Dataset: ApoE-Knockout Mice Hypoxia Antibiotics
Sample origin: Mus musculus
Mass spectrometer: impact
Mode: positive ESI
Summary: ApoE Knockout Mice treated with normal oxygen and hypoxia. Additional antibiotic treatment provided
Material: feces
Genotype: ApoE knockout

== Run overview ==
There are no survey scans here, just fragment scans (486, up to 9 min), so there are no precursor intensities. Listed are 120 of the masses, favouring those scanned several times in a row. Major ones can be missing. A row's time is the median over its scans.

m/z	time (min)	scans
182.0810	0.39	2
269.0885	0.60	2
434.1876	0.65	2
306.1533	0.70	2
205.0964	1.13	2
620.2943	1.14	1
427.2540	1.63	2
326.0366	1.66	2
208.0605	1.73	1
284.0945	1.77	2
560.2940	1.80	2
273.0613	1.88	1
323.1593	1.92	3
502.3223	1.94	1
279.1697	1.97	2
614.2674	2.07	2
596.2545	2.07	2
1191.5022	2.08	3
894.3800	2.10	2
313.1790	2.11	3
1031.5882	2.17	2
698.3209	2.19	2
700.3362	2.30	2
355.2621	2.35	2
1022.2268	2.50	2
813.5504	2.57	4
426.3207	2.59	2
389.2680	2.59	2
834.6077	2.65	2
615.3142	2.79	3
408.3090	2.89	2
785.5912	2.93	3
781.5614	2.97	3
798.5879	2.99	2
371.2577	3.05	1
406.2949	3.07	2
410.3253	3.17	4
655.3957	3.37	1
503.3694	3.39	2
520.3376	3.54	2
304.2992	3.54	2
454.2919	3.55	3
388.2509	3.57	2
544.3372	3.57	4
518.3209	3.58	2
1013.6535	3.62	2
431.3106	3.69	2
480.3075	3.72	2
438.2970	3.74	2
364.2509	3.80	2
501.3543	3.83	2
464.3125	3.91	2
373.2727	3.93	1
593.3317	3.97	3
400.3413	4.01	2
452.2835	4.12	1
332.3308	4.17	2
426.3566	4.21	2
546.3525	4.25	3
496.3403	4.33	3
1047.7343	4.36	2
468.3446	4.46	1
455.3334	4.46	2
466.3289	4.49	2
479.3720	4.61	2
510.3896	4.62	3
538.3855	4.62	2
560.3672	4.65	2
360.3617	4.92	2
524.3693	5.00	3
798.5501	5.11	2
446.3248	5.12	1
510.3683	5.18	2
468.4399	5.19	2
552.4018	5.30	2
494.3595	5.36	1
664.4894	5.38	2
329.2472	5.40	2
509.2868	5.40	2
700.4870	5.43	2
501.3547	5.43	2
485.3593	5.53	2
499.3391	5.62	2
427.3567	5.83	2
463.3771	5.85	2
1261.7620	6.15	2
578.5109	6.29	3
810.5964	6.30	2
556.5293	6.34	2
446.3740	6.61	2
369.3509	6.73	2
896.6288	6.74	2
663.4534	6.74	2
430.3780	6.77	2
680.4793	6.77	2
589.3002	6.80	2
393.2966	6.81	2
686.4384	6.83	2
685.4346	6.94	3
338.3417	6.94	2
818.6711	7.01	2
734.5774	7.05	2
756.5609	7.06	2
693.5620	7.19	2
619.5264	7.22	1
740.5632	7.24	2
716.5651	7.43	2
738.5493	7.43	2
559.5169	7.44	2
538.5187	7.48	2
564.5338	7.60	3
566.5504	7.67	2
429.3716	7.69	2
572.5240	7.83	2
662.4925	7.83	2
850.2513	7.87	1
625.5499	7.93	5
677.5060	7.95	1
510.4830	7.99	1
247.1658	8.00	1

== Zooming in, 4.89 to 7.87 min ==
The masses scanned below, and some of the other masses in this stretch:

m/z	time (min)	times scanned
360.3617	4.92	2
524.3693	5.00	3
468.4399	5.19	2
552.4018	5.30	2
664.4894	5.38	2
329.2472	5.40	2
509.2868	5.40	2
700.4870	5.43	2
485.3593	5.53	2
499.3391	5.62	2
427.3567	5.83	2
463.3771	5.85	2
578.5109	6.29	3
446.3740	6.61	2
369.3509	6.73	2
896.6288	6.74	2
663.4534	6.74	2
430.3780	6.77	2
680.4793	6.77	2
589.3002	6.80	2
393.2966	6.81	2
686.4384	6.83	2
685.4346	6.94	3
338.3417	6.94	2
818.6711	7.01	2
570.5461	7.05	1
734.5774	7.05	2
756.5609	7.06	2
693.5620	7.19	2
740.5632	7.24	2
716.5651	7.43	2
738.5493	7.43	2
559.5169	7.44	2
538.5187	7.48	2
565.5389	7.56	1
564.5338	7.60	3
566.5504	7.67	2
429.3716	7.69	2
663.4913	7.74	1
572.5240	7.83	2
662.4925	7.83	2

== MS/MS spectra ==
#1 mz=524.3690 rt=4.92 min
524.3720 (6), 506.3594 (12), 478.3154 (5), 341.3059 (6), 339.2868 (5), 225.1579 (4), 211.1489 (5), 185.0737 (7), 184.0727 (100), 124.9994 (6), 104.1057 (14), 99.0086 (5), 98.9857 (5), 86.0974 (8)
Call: Lipid: LPC 18:0 (C26H54NO7P, [M+H]+). Branching and the place of the chain on the backbone are not determined.
Peak formulas, by exact mass:
104.1057 = C5H14NO+
124.9994 = C2H6O4P+
184.0727 = C5H15NO4P+
339.2868 = C21H39O3+
506.3594 = C26H53NO6P+ loss of H2O
524.3720 = precursor

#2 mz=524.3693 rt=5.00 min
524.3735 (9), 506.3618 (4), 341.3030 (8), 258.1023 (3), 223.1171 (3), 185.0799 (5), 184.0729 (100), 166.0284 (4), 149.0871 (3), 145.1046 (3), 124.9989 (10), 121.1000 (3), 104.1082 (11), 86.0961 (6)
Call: Ion formula C26H55NO7P+; adduct and structure open. Likely class: Glycerophospholipids.
Peak formulas, by exact mass:
86.0961 = C5H12N+
124.9989 = C2H6O4P+
184.0729 = C5H15NO4P+
185.0799 = C9H13O4+
341.3030 = C21H41O3+ loss of C5H14NO4P
524.3735 = precursor

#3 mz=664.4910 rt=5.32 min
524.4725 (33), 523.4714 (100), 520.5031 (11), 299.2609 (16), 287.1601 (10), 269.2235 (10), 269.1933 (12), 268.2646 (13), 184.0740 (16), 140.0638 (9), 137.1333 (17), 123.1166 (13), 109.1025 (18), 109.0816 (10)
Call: Ion formula C35H71NO8P+; adduct and structure open.

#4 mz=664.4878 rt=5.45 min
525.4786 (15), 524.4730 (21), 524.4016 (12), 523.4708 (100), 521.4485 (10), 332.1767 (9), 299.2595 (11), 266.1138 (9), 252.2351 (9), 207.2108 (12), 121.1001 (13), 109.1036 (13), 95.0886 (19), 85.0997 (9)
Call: [M+H]+ of PE 30:0, C35H70NO8P (rule-based lipid annotation). Only the total of carbons and double bonds is known.
Peak formulas, by exact mass:
121.1001 = C9H13+
207.2108 = C15H27+
266.1138 = C10H21NO5P+
299.2595 = C21H33N+•
523.4708 = C33H63O4+ loss of C2H8NO4P

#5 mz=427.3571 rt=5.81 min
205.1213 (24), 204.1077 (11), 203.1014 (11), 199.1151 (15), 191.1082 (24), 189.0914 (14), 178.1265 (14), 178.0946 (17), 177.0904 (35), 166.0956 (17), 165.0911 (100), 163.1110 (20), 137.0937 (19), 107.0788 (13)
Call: Ion formula C29H47O2+; adduct and structure open. Likely class: Prenol lipids.
Chance of each structure for C29H46O2 [M+H]+:
Cc1c(C)c2c(c(C)c1O)CCC(C)(CCCC(C)CC=CC(C)C=CCC(C)C)O2 8%
CC(C)=CCCC(C)=CCCC(C)CCCC1(C)CCc2c(C)c(O)c(C)c(C)c2O1 7%
something else 85%
Peak formulas, by exact mass:
163.1110 = C11H15O+
165.0911 = C10H13O2+
177.0904 = C11H13O2+
205.1213 = C13H17O2+

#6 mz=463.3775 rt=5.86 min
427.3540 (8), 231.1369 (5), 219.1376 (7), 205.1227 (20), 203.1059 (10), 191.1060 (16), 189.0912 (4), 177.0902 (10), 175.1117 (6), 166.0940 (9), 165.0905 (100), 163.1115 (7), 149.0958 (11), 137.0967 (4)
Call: Likely formula C29H50O4 ([M+H]+, ion C29H51O4+). Likely class: Prenol lipids.
Chance of each structure for C29H50O4 [M+H]+:
Cc1c(C)c2c(c(C)c1O)CCC(C)(CCCC(C)CCCC(C)(O)CCCC(C)(C)O)O2 22%
Cc1c(C)c2c(c(C)c1O)CCC(C)(CCCC(C)CC(O)CC(C)CCCC(C)(C)O)O2 5%
CC1=C(C)C(=O)C(CCC(C)(O)CCCC(C)CCCC(C)CCCC(C)CO)=C(C)C1=O 4%
something else 69%
Peak formulas, by exact mass:
149.0958 = C10H13O+
163.1115 = C11H15O+
165.0905 = C10H13O2+
175.1117 = C12H15O+
177.0902 = C11H13O2+
191.1060 = C12H15O2+
203.1059 = C13H15O2+
219.1376 = C14H19O2+
231.1369 = C15H19O2+
427.3540 = C29H47O2+ loss of 2 H2O

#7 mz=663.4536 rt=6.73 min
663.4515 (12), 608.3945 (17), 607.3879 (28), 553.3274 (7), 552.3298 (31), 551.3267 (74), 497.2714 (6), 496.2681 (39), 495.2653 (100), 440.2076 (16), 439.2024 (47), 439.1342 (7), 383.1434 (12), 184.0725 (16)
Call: C42H63O4P, [M+H]+: Tris(2,4-di-tert-butylphenyl)phosphate or an isomer (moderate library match). CC(C)(C)c1cc(C(C)(C)C)ccc1OP(=O)(Oc1ccc(C(C)(C)C)cc1C(C)(C)C)Oc1ccc(C(C)(C)C)cc1C(C)(C)C. (Organic acids and derivatives > Organic phosphoric acids and derivatives).
Peak formulas, by exact mass:
439.2024 = C26H32O4P+
495.2653 = C30H40O4P+ loss of C12H24
551.3267 = C34H48O4P+ loss of C8H16
607.3879 = C38H56O4P+ loss of C4H8
608.3945 = C38H57O4P+•
663.4515 = precursor

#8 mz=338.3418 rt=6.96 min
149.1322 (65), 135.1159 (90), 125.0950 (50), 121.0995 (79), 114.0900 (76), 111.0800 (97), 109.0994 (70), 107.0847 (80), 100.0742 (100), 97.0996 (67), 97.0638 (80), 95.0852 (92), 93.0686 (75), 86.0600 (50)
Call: Likely formula C22H43NO ([M+H]+, ion C22H44NO+). Likely class: Fatty Acyls.
Peak formulas, by exact mass:
86.0600 = C4H8NO+
93.0686 = C7H9+
95.0852 = C7H11+
97.0638 = C6H9O+
100.0742 = C5H10NO+
107.0847 = C8H11+
111.0800 = C7H11O+
114.0900 = C6H12NO+
125.0950 = C8H13O+
135.1159 = C10H15+
149.1322 = C11H17+

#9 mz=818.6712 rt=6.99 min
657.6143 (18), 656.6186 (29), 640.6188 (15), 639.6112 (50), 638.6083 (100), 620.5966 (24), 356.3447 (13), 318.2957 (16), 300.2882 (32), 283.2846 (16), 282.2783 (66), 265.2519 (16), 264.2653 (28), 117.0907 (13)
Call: Likely formula C46H91NO10 ([M+H]+, ion C46H92NO10+). Likely class: Sphingolipids.
Peak formulas, by exact mass:
117.0907 = C6H13O2+
265.2519 = C18H33O+
282.2783 = C18H36NO+
300.2882 = C18H38NO2+
620.5966 = C40H78NO3+ loss of C6H14O7
638.6083 = C40H80NO4+ loss of C6H12O6
640.6188 = C40H82NO4+ loss of C6H10O6
656.6186 = C40H82NO5+ loss of C6H10O5
657.6143 = C44H81O3+

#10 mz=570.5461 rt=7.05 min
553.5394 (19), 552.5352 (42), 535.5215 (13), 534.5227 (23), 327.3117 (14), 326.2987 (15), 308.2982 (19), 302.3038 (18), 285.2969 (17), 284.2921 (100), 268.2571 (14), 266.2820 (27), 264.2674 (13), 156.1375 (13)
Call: Probably Cer 35:0;O3, C35H71NO4, as [M+H]+.
Peak formulas, by exact mass:
156.1375 = C9H18NO+
264.2674 = C18H34N+
266.2820 = C18H36N+
284.2921 = C18H38NO+
302.3038 = C18H40NO2+
534.5227 = C35H68NO2+ loss of 2 H2O
552.5352 = C35H70NO3+ loss of H2O

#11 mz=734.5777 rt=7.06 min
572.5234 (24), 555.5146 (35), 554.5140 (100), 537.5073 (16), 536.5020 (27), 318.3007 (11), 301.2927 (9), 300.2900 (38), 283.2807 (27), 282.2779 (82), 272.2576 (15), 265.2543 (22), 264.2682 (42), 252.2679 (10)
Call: Likely formula C40H79NO10 ([M+H]+, ion C40H80NO10+). Likely class: Sphingolipids.
Peak formulas, by exact mass:
252.2679 = C17H34N+
264.2682 = C18H34N+
272.2576 = C16H34NO2+
282.2779 = C18H36NO+
536.5020 = C34H66NO3+ loss of C6H14O7
554.5140 = C34H68NO4+ loss of C6H12O6
572.5234 = C34H70NO5+ loss of C6H10O5

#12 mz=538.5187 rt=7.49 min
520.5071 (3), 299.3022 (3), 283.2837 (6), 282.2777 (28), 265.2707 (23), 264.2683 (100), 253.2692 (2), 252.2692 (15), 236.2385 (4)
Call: Fragments are those of a ceramide. Mass fits Cer 18:1;O2/16:0, C34H67NO3, as [M+H]+. Double-bond positions are not determined.
Peak formulas, by exact mass:
264.2683 = C18H34N+
282.2777 = C18H36NO+

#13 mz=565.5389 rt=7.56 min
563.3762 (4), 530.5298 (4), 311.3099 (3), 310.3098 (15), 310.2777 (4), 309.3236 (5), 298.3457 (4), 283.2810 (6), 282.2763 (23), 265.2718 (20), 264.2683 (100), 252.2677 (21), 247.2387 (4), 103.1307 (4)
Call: A weak lead: Cer 36:2;O2, C36H69NO3, [M+H]+. The selected precursor is its M+1 isotope peak.

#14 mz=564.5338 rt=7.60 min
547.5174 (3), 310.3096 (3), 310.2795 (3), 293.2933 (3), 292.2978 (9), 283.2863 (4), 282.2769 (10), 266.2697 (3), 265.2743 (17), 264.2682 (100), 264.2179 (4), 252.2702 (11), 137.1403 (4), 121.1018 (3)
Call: Fragments are those of a ceramide. Mass fits Cer 18:1;O2/18:1, C36H69NO3, as [M+H]+. Double-bond positions are not determined.
Peak formulas, by exact mass:
264.2682 = C18H34N+
282.2769 = C18H36NO+
292.2978 = C20H38N+

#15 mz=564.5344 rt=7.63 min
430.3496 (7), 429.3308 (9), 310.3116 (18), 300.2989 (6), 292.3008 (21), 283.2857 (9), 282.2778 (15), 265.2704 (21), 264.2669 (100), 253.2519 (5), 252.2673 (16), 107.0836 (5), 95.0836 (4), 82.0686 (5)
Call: ceramide; Cer 18:1;O2/18:1; C36H69NO3; [M+H]+. Double-bond positions are not determined.
Peak formulas, by exact mass:
252.2673 = C17H34N+
253.2519 = C17H33O+
264.2669 = C18H34N+
282.2778 = C18H36NO+

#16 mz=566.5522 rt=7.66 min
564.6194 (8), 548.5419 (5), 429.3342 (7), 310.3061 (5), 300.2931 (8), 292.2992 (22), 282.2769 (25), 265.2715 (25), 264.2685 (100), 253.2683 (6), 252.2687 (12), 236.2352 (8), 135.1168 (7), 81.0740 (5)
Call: Level 3: Cer 18:1;O2/18:0 | C36H71NO3 | [M+H]+.
Peak formulas, by exact mass:
135.1168 = C10H15+
236.2352 = C16H30N+
252.2687 = C17H34N+
264.2685 = C18H34N+
282.2769 = C18H36NO+
292.2992 = C20H38N+

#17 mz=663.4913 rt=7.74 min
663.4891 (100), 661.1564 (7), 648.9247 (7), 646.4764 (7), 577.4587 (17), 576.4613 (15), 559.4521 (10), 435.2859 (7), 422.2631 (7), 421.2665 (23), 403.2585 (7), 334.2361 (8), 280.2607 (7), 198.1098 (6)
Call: Unknown.

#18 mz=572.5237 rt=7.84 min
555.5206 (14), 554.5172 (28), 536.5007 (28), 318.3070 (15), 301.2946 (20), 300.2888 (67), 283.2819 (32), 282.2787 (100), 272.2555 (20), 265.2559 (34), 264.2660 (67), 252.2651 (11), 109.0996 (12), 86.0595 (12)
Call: Likely formula C34H69NO5 ([M+H]+, ion C34H70NO5+).
Peak formulas, by exact mass:
86.0595 = C4H8NO+
264.2660 = C18H34N+
282.2787 = C18H36NO+
300.2888 = C18H38NO2+
536.5007 = C34H66NO3+ loss of 2 H2O

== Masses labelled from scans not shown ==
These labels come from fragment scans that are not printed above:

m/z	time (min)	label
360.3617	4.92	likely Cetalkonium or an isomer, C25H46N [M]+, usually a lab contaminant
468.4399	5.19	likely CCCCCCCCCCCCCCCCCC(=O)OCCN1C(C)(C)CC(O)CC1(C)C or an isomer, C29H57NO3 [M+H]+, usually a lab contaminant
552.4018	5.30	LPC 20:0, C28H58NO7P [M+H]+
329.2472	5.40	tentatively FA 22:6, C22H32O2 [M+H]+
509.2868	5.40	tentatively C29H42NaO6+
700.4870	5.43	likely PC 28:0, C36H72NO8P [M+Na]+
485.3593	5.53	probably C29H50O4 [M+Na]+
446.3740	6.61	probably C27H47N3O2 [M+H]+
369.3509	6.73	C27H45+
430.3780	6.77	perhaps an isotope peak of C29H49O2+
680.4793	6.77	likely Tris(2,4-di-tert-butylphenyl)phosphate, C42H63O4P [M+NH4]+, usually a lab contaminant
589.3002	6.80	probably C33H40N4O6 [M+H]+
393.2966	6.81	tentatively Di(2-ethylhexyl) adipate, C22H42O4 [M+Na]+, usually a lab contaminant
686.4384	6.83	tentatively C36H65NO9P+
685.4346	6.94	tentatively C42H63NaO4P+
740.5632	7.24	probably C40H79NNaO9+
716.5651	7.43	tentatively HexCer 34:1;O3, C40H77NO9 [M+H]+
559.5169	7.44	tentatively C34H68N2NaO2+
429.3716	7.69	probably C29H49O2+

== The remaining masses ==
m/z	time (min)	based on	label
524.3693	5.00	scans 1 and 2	LPC 18:0, C26H54NO7P [M+H]+
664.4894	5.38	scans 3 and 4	PE 30:0, C35H70NO8P [M+H]+
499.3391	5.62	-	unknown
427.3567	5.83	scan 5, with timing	probably [M+H-2H2O]+ of the molecule that gives 463.3771 (C29H50O4)
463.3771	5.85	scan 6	probably C29H50O4 [M+H]+
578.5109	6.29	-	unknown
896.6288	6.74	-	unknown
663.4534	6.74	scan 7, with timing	probably [M+H]+ of the molecule that gives 680.4793 (likely Tris(2,4-di-tert-butylphenyl)phosphate), usually a lab contaminant
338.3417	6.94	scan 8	probably C22H43NO [M+H]+
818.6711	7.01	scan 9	probably C46H91NO10 [M+H]+
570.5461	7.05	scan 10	likely Cer 35:0;O3, C35H71NO4 [M+H]+
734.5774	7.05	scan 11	probably C40H79NO10 [M+H]+
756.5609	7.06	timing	probably [M+Na]+ of the molecule that gives 734.5774 (C40H79NO10)
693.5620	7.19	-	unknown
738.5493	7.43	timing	probably [M+Na]+ of the molecule that gives 716.5651 (tentatively HexCer 34:1;O3)
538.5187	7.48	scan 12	Cer 18:1;O2/16:0, C34H67NO3 [M+H]+
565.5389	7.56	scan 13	perhaps an isotope peak of C36H70NO3+
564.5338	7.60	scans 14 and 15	Cer 18:1;O2/18:1, C36H69NO3 [M+H]+
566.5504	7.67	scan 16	Cer 18:1;O2/18:0, C36H71NO3 [M+H]+
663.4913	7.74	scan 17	unknown
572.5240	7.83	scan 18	probably C34H69NO5 [M+H]+
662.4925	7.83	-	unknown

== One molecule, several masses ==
- At 5.85 min, 2 masses probably come from one molecule, C29H50O4: 463.3771 [M+H]+ and 427.3567 [M+H-2H2O]+.
- At 6.77 min, 2 masses probably come from one molecule, likely Tris(2,4-di-tert-butylphenyl)phosphate (C42H63O4P), usually a lab contaminant: 680.4793 [M+NH4]+ and 663.4534 [M+H]+.
- At 7.05 min, 2 masses probably come from one molecule, C40H79NO10: 734.5774 [M+H]+ and 756.5609 [M+Na]+.
- At 7.43 min, 2 masses probably come from one molecule, tentatively HexCer 34:1;O3 (C40H77NO9): 716.5651 [M+H]+ and 738.5493 [M+Na]+.